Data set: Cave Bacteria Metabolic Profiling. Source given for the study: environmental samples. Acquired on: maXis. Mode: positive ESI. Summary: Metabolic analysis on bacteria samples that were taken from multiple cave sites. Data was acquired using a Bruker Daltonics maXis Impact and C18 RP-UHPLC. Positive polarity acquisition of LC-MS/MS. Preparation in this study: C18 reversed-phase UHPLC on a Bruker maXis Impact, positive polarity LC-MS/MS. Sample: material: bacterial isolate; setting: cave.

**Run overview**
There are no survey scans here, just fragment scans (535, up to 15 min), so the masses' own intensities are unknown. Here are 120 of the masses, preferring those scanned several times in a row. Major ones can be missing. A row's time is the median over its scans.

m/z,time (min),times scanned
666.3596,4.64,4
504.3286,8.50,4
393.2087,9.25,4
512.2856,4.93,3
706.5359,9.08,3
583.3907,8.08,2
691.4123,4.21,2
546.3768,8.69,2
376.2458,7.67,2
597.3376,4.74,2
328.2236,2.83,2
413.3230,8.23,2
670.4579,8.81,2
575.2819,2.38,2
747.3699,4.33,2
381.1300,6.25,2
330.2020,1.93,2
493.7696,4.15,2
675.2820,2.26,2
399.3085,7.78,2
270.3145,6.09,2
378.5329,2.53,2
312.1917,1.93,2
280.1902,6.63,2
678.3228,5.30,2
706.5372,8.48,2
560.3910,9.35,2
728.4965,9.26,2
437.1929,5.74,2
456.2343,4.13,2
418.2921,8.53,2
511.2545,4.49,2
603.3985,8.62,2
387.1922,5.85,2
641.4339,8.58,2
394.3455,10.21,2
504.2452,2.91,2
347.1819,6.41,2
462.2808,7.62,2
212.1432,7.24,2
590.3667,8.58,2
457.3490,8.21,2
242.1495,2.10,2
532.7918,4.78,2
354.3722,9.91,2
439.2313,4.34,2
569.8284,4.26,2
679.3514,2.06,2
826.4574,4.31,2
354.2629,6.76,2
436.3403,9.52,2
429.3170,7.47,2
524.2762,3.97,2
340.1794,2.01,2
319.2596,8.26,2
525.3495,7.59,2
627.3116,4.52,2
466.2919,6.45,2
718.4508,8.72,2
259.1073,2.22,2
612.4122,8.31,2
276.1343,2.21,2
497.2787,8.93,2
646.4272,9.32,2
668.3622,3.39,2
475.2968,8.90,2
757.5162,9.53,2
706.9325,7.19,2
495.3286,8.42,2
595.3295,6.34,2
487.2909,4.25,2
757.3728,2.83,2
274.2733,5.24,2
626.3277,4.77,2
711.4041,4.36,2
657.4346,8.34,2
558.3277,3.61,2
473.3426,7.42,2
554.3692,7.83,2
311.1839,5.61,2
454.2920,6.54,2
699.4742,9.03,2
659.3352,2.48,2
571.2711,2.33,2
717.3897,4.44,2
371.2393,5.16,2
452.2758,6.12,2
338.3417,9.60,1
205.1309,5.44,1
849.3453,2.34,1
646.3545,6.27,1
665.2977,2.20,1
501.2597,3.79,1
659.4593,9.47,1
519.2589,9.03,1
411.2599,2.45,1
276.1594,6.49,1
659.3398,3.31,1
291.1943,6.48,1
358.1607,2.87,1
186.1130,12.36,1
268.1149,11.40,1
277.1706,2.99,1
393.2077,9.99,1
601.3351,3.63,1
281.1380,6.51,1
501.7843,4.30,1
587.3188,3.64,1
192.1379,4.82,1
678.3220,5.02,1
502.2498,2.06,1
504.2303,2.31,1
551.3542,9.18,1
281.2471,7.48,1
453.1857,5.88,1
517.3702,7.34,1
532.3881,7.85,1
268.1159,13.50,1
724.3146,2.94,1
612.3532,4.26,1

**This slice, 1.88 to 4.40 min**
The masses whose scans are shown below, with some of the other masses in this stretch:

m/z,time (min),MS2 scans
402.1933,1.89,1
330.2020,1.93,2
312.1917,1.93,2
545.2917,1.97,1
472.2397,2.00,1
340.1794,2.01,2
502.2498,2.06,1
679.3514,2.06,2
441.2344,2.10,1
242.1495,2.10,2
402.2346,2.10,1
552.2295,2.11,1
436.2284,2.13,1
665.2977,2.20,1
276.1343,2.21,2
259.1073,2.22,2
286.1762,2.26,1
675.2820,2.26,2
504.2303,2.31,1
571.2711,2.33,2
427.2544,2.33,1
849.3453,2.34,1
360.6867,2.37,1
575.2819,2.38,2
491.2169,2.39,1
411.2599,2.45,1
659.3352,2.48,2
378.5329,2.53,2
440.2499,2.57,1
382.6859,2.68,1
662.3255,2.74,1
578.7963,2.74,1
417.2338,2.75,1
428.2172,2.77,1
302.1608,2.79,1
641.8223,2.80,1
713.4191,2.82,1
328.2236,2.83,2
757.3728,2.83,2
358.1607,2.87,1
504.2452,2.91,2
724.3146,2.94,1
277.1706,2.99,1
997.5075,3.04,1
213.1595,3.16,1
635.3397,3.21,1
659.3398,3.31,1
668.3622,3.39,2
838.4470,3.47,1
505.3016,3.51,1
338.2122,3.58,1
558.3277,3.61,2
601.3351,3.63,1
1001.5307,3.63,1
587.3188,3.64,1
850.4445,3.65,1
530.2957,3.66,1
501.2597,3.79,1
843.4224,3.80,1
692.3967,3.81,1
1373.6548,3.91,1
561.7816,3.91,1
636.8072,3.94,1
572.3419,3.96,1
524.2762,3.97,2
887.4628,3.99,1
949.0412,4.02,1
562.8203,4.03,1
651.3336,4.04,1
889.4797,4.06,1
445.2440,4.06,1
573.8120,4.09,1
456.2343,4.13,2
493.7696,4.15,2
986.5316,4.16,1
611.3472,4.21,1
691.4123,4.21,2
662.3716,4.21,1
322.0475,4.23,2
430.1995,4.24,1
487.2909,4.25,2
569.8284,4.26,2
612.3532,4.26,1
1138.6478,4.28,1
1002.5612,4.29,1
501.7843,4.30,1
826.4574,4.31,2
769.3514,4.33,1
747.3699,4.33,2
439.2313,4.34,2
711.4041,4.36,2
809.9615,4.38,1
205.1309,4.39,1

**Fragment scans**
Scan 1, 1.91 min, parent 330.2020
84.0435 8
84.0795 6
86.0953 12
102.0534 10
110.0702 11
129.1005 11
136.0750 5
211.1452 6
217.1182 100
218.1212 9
Ion formula probably C15H28N3O5+. Confidence 0.65.
Candidates for C15H27N3O5 [M+H]+, with the chance of each:
  Ile-Pro-Thr, CCC(C)C(N)C(=O)N1CCCC1C(=O)NC(C(=O)O)C(C)O: 38%
  Leu-Pro-Thr, CC(C)CC(N)C(=O)N1CCCC1C(=O)NC(C(=O)O)C(C)O: 9%
  something else: 53%
Fragment ions:
  84.0435 C4H6NO+
  84.0795 C5H10N+
  86.0953 C5H12N+
  102.0534 C4H8NO2+
  110.0702 C5H8N3+
  129.1005 C6H13N2O+
  136.0750 C8H10NO+
  211.1452 C11H19N2O2+
  217.1182 C9H17N2O4+

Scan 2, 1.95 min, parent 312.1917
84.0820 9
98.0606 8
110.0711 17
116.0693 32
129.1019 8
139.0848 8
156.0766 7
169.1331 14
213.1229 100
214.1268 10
[M+H]+ of C15H25N3O4; a weak lead is Val-pro-pro, CC(C)C(N)C(=O)N1CCCC1C(=O)N1CCCC1C(=O)O or something close to it. Confidence 0.55.
Fragment ions:
  84.0820 C5H10N+
  98.0606 C5H8NO+
  110.0711 C5H8N3+
  116.0693 C5H10NO2+
  129.1019 C6H13N2O+
  139.0848 C7H11N2O+
  156.0766 C6H10N3O2+
  169.1331 C9H17N2O+
  213.1229 C10H17N2O3+ (loss of C5H9NO)

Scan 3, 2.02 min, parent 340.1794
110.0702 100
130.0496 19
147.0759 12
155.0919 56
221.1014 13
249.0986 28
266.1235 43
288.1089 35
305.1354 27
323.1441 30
Not annotated.

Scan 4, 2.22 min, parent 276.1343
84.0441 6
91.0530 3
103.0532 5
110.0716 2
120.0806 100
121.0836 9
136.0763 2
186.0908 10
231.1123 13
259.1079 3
[M+H]+ of C14H17N3O3; a weak lead is Cyclo(S-Phe-S-Gln), NC(=O)CCC1NC(=O)C(Cc2ccccc2)NC1=O or something close to it. Confidence 0.66.
Fragment ions:
  84.0441 C4H6NO+
  103.0532 C8H7+
  120.0806 C8H10N+
  186.0908 C12H12NO+ (loss of C2H6N2O2)
  231.1123 C13H15N2O2+ (loss of CH3NO)

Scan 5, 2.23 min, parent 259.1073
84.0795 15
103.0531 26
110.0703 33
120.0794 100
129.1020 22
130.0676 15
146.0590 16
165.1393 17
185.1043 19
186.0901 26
Appears at about the same time as scan 4, and together they fit one molecule, C14H17N3O3, as [M+H]+ there and [M+H-NH3]+ here. From this scan alone: Low-mass fragments fit 84.0795 C5H10N+.

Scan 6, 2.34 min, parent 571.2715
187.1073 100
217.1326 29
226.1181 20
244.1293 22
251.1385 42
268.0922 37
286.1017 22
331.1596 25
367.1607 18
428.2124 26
Ion formula probably C24H39N6O10+. A better scan would help confirm this. Confidence 0.75.
Fragment ions:
  187.1073 C8H15N2O3+
  217.1326 C13H17N2O+
  226.1181 C10H16N3O3+
  244.1293 C10H18N3O4+
  251.1385 C13H19N2O3+
  428.2124 C18H30N5O7+

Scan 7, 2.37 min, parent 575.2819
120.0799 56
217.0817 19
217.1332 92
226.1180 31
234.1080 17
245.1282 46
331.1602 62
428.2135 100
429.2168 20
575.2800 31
[M+H]+ of C27H38N6O8; probably NC(=O)CCC(NC(=O)C1CCCN1C(=O)C1CCCN1C(=O)C(N)Cc1ccccc1)C(=O)NC(CO)C(=O)O or a near isomer. Confidence 0.76.
Fragment ions:
  120.0799 C8H10N+
  217.1332 C13H17N2O+
  226.1180 C10H16N3O3+
  234.1080 C8H16N3O5+
  245.1282 C14H17N2O2+
  575.2800 C27H39N6O8+ (precursor)

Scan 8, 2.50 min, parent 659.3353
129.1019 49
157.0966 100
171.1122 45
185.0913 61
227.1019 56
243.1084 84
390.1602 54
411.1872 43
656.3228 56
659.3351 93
Ion C27H47N8O11+, likely [M+H]+ of C27H46N8O11; structure open. A better scan would help confirm this. Confidence 0.83.
Candidates for C27H46N8O11 [M+H]+, with the chance of each:
  CCC(C)C(N)C(=O)NCC(=O)NC(C(=O)NC(CC(N)=O)C(=O)NC(CCC(N)=O)C(=O)NC(CCC(=O)O)C(=O)O)C(C)C (in silico): 13%
  something else: 87%
Fragment ions:
  129.1019 C6H13N2O+
  157.0966 C7H13N2O2+

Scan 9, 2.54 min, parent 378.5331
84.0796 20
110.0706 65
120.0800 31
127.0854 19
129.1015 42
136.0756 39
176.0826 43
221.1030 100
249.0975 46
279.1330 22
Low-mass fragments fit 84.0796 C5H10N+.

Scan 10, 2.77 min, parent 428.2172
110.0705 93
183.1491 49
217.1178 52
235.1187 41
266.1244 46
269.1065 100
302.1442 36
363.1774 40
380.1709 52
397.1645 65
Tentative formulas, best first: C23H30N3O5+, score 0.17.

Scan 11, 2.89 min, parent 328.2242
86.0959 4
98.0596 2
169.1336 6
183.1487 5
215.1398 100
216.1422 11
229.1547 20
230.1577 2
Ion C16H30N3O4+, likely [M+H]+ of C16H29N3O4; structure open. Confidence 0.99.
Candidates for C16H29N3O4 [M+H]+, with the chance of each:
  Ile-Pro-Val, CCC(C)C(N)C(=O)N1CCCC1C(=O)NC(C(=O)O)C(C)C: 29%
  Leu-Pro-Val, CC(C)CC(N)C(=O)N1CCCC1C(=O)NC(C(=O)O)C(C)C: 10%
  CCC(C)C(NC(=O)C1CCCN1C(=O)C(N)C(C)C)C(=O)O: 3%
  something else: 58%
Fragment ions:
  169.1336 C9H17N2O+
  183.1487 C10H19N2O+
  215.1398 C10H19N2O3+
  229.1547 C11H21N2O3+ (loss of C5H9NO)

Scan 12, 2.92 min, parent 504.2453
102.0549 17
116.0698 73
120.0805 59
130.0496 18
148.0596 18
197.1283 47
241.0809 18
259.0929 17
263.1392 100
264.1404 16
Low-mass fragments fit 116.0698 C5H10NO2+, 102.0549 C4H8NO2+.

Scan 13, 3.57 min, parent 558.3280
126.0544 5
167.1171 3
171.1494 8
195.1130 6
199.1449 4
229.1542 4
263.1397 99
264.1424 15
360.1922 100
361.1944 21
[M+H]+ of C29H43N5O6; probably CC(C)C(N)C(=O)NC(C(=O)N1CCCC1C(=O)N1CCCC1C(=O)NC(Cc1ccccc1)C(=O)O)C(C)C or a near isomer. Confidence 0.78.
Fragment ions:
  126.0544 C6H8NO2+
  171.1494 C9H19N2O+
  195.1130 C10H15N2O2+
  199.1449 C10H19N2O2+
  229.1542 C11H21N2O3+
  263.1397 C14H19N2O3+

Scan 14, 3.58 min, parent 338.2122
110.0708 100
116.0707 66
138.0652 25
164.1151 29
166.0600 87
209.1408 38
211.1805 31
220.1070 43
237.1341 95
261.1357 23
Low-mass fragments fit 116.0707 C5H10NO2+.

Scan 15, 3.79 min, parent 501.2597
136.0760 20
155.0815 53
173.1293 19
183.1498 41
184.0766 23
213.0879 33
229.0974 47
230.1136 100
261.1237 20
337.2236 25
Not annotated.

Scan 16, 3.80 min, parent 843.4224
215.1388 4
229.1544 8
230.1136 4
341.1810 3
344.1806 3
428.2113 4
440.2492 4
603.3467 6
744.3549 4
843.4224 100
Ion C38H60N8NaO12+, likely [M+Na]+ of C38H60N8O12; structure open. Another ion of the same compound would help confirm this. Confidence 0.78.

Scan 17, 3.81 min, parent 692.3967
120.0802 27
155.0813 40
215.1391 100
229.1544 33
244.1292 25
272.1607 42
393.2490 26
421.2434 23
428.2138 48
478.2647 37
Ion C33H54N7O9+, likely [M+H]+ of C33H53N7O9; structure open. A better scan would help confirm this. Confidence 0.75.
Fragment ions:
  120.0802 C8H10N+
  155.0813 C7H11N2O2+
  215.1391 C10H19N2O3+
  229.1544 C11H21N2O3+

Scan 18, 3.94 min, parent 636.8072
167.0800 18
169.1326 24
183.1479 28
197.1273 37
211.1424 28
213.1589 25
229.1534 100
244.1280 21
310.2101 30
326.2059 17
No confident match or formula.

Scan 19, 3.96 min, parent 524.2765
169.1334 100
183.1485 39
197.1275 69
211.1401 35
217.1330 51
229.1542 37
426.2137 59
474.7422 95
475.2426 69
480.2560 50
Unassigned.

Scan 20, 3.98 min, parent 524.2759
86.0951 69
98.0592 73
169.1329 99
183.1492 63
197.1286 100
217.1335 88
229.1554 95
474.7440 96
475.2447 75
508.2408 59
Low-mass fragments fit 86.0951 C5H12N+.

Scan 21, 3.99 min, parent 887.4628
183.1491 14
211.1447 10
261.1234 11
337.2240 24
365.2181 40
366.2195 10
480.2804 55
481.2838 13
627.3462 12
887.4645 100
Ion C46H63N8O10+, likely [M+H]+ of C46H62N8O10; structure open. Confidence 0.76.
Fragment ions:
  183.1491 C10H19N2O+
  211.1447 C11H19N2O2+
  887.4645 C46H63N8O10+ (precursor)

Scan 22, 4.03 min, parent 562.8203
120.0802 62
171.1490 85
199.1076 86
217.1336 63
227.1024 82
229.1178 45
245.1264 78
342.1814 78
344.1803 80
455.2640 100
No annotation.

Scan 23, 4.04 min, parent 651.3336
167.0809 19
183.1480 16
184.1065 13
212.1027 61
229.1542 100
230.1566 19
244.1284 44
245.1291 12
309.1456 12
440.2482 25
Ion C30H47N6O10+, likely [M+H]+ of C30H46N6O10; structure open. A better scan would help confirm this. Confidence 0.89.
Fragment ions:
  167.0809 C8H11N2O2+
  212.1027 C9H14N3O3+
  229.1542 C11H21N2O3+
  244.1284 C10H18N3O4+

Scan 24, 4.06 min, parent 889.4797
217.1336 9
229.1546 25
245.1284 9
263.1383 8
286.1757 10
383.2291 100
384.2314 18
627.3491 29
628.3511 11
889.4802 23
[M+H]+ of C46H64N8O10; a weak lead is CCC(C)C(NC(=O)C1CCCN1C(=O)CNC(=O)C1CCCN1C(=O)C(Cc1ccccc1)NC(=O)C1CCCN1C(=O)C(Cc1ccc(O)cc1)NC(=O)C(N)C(C)C)C(=O)O or something close to it. Confidence 0.51.
Candidates for C46H64N8O10 [M+H]+, with the chance of each:
  CCC(C)C(NC(=O)C1CCCN1C(=O)CNC(=O)C1CCCN1C(=O)C(Cc1ccccc1)NC(=O)C1CCCN1C(=O)C(Cc1ccc(O)cc1)NC(=O)C(N)C(C)C)C(=O)O: 38%
  something else: 62%
Fragment ions:
  217.1336 C13H17N2O+
  889.4802 C46H65N8O10+ (precursor)

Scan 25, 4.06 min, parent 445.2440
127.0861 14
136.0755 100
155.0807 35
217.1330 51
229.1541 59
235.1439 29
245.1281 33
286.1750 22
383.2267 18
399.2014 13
Losses from the precursor: C2H6O to 399.2014. Tentative formulas, best first: C23H33N4O5+, score 0.11.

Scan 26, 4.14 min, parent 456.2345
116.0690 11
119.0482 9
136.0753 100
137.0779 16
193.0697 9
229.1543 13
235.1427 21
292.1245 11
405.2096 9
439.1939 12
Low-mass fragments fit 116.0690 C5H10NO2+. Tentative formulas, best first: C21H34N3O8+, score 0.30.

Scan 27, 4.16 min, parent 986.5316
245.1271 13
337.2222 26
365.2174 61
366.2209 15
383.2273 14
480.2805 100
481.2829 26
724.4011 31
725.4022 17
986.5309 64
[M+H]+ of C51H71N9O11; a weak lead is CCC(C)C(NC(=O)C1CCCN1C(=O)CNC(=O)C1CCCN1C(=O)C(Cc1ccccc1)NC(=O)C1CCCN1C(=O)C(Cc1ccc(O)cc1)NC(=O)C(N)C(C)C)C(=O)N1CCCC1C(=O)O or something close to it. Confidence 0.53. Likely class: Carboxylic acids and derivatives.

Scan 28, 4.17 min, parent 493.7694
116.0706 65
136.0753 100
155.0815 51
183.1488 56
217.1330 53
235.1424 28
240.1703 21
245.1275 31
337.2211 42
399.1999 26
Low-mass fragments fit 116.0706 C5H10NO2+.

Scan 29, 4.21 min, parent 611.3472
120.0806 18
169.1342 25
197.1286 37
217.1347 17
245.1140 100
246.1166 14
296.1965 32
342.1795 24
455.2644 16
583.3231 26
Not annotated.

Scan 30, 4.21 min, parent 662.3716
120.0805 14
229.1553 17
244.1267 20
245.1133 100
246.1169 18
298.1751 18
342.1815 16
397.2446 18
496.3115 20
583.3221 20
Unknown.

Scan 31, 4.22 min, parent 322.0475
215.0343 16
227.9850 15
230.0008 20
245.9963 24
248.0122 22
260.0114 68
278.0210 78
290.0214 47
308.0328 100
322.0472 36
Losses from the precursor: CH4O to 290.0214. Tentative formulas, best first: C13H12N3O5S+, score 0.09.

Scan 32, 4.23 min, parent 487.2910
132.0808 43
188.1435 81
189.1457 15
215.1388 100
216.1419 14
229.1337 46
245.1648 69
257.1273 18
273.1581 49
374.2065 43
Ion C26H39N4O5+, likely [M+H]+ of C26H38N4O5; structure open. Confidence 0.76.
Fragment ions:
  132.0808 C9H10N+
  188.1435 C13H18N+
  215.1388 C10H19N2O3+
  229.1337 C14H17N2O+
  245.1648 C15H21N2O+
  374.2065 C20H28N3O4+

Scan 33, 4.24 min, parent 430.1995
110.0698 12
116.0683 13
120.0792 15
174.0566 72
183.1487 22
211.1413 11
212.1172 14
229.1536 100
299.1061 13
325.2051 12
Ion formula probably C19H32N3O6S+. A better scan would help confirm this. Confidence 0.72.
Fragment ions:
  110.0698 C5H8N3+
  120.0792 C8H10N+
  183.1487 C10H19N2O+
  212.1172 C13H14N3+
  229.1536 C11H21N2O3+
  299.1061 C13H19N2O4S+

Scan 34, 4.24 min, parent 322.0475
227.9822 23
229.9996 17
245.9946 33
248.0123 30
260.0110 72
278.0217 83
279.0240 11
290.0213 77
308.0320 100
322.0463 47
Losses from the precursor: CH4O to 290.0213. Tentative formulas, best first: C13H12N3O5S+, score 0.15.

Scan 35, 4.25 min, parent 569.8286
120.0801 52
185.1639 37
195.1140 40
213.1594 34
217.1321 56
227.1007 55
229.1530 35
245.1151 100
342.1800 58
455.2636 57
No annotation.

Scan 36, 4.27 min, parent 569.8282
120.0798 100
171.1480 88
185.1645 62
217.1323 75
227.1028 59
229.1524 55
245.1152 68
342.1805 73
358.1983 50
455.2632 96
Unassigned.

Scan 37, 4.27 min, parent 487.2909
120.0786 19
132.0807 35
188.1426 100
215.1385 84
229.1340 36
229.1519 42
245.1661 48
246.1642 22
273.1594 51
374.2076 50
Ion C26H39N4O5+, likely [M+H]+ of C26H38N4O5; structure open. A better scan would help confirm this. Confidence 0.73.
Fragment ions:
  132.0807 C9H10N+
  188.1426 C13H18N+
  215.1385 C10H19N2O3+
  229.1340 C14H17N2O+
  245.1661 C15H21N2O+
  273.1594 C16H21N2O2+

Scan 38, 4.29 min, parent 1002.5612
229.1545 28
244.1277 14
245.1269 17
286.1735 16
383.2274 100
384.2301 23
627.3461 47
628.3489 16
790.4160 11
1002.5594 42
Ion C52H76N9O11+, likely [M+H]+ of C52H75N9O11; structure open. Confidence 0.86.

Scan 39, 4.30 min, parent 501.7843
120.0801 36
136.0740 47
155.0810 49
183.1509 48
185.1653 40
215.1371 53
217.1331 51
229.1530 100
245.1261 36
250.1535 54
No annotation.

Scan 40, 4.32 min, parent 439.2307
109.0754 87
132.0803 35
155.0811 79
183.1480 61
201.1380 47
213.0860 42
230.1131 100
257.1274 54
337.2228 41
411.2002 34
Losses from the precursor: C2H4 to 411.2002.

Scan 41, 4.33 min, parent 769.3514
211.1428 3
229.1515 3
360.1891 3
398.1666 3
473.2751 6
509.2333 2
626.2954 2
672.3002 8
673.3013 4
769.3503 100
Ion C39H50N6NaO9+, likely [M+Na]+ of C39H50N6O9; structure open. Another ion of the same compound would help confirm this. Confidence 0.90.
Fragment ions:
  229.1515 C9H22N2NaO3+
  769.3503 C39H50N6NaO9+ (precursor)

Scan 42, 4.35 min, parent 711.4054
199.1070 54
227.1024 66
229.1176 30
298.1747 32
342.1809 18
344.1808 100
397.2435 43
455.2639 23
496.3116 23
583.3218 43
Not annotated.

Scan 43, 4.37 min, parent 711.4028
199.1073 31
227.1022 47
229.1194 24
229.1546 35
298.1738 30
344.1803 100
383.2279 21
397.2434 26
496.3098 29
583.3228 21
Unknown.

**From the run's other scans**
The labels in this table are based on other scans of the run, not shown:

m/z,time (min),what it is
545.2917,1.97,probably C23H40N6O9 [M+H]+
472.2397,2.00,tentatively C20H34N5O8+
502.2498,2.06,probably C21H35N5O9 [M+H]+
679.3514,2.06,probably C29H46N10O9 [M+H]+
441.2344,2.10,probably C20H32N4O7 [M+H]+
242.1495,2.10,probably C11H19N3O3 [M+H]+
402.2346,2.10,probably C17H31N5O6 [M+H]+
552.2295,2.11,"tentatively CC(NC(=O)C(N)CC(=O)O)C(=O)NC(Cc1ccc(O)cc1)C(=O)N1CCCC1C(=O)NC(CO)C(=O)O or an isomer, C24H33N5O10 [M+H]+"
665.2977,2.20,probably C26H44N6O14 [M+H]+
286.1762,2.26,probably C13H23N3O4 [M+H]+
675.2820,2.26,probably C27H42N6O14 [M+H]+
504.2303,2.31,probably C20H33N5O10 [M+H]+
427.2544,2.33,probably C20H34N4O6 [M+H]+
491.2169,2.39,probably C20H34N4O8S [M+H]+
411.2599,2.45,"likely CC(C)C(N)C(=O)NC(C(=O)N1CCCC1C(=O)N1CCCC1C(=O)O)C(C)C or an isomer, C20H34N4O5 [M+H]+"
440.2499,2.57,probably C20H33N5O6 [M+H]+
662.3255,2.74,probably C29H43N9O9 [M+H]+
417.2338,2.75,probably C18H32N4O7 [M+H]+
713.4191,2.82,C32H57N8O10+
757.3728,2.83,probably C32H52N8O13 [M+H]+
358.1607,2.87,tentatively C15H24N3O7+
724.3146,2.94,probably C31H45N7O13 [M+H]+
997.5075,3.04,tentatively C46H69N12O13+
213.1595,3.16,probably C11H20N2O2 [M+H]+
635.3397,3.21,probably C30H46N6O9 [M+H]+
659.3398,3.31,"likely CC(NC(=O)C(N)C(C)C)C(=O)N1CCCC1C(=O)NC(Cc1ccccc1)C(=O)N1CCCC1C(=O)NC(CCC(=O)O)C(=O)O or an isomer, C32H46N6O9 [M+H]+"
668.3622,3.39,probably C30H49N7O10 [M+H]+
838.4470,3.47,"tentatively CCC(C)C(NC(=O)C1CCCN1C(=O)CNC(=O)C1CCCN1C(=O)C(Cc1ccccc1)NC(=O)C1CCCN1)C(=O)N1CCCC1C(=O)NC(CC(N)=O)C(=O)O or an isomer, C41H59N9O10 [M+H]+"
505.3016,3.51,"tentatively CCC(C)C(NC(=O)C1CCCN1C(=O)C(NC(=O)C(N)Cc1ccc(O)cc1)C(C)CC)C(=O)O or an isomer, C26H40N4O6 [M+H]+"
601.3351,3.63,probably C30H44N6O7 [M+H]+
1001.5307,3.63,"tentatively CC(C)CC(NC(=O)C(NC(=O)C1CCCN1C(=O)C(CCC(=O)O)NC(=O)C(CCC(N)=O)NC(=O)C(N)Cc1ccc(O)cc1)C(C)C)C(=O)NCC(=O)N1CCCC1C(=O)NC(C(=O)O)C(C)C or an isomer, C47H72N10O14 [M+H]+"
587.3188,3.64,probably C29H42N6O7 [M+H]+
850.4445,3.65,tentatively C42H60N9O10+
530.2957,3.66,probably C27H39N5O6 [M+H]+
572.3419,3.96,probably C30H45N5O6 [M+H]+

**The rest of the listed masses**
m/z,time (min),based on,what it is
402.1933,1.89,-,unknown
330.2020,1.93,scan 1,tentatively C15H28N3O5+
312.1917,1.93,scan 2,"tentatively Val-pro-pro or an isomer, C15H25N3O4 [M+H]+"
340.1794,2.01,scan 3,unknown
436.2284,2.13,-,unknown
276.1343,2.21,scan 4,"tentatively Cyclo(S-Phe-S-Gln) or an isomer, C14H17N3O3 [M+H]+"
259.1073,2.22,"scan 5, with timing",probably [M+H-NH3]+ of the molecule that gives 276.1343 (tentatively Cyclo(S-Phe-S-Gln) or an isomer)
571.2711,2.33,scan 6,tentatively C24H39N6O10+
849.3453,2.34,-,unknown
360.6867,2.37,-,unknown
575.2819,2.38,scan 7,"likely NC(=O)CCC(NC(=O)C1CCCN1C(=O)C1CCCN1C(=O)C(N)Cc1ccccc1)C(=O)NC(CO)C(=O)O or an isomer, C27H38N6O8 [M+H]+"
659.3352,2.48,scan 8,probably C27H46N8O11 [M+H]+
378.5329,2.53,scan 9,unknown
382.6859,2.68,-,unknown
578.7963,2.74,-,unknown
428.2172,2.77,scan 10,unknown
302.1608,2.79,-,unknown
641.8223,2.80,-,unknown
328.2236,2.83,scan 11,probably C16H29N3O4 [M+H]+
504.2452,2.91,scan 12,unknown
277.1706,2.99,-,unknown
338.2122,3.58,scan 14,unknown
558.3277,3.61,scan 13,"likely CC(C)C(N)C(=O)NC(C(=O)N1CCCC1C(=O)N1CCCC1C(=O)NC(Cc1ccccc1)C(=O)O)C(C)C or an isomer, C29H43N5O6 [M+H]+"
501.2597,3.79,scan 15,unknown
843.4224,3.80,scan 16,probably C38H60N8O12 [M+Na]+
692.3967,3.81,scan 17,probably C33H53N7O9 [M+H]+
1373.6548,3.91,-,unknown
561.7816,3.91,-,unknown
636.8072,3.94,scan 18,unknown
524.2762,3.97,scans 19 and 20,unknown
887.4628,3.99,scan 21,probably C46H62N8O10 [M+H]+
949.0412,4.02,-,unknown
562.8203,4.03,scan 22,unknown
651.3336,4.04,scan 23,probably C30H46N6O10 [M+H]+
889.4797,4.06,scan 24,"tentatively CCC(C)C(NC(=O)C1CCCN1C(=O)CNC(=O)C1CCCN1C(=O)C(Cc1ccccc1)NC(=O)C1CCCN1C(=O)C(Cc1ccc(O)cc1)NC(=O)C(N)C(C)C)C(=O)O or an isomer, C46H64N8O10 [M+H]+"
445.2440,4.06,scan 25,unknown
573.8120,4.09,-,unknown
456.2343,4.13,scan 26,unknown
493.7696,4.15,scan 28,unknown
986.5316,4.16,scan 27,"tentatively CCC(C)C(NC(=O)C1CCCN1C(=O)CNC(=O)C1CCCN1C(=O)C(Cc1ccccc1)NC(=O)C1CCCN1C(=O)C(Cc1ccc(O)cc1)NC(=O)C(N)C(C)C)C(=O)N1CCCC1C(=O)O or an isomer, C51H71N9O11 [M+H]+"
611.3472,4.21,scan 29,unknown
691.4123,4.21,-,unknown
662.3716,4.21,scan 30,unknown
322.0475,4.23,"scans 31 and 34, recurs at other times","unknown (perhaps background, or a peak's tail)"
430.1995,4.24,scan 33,tentatively C19H32N3O6S+
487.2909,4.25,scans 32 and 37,probably C26H38N4O5 [M+H]+
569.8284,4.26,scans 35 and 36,unknown
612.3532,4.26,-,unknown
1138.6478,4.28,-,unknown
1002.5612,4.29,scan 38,probably C52H75N9O11 [M+H]+
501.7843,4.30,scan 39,unknown
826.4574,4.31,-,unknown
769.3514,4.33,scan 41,probably C39H50N6O9 [M+Na]+
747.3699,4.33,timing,probably [M+H]+ of the molecule that gives 769.3514 (C39H50N6O9)
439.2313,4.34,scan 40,unknown
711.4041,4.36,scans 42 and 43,unknown
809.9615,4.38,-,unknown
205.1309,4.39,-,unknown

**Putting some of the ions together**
- At 2.21 min, 2 masses probably come from one molecule, tentatively Cyclo(S-Phe-S-Gln) or an isomer (C14H17N3O3): 276.1343 [M+H]+ and 259.1073 [M+H-NH3]+.
- At 4.33 min, 2 masses probably come from one molecule, C39H50N6O9: 769.3514 [M+Na]+ and 747.3699 [M+H]+.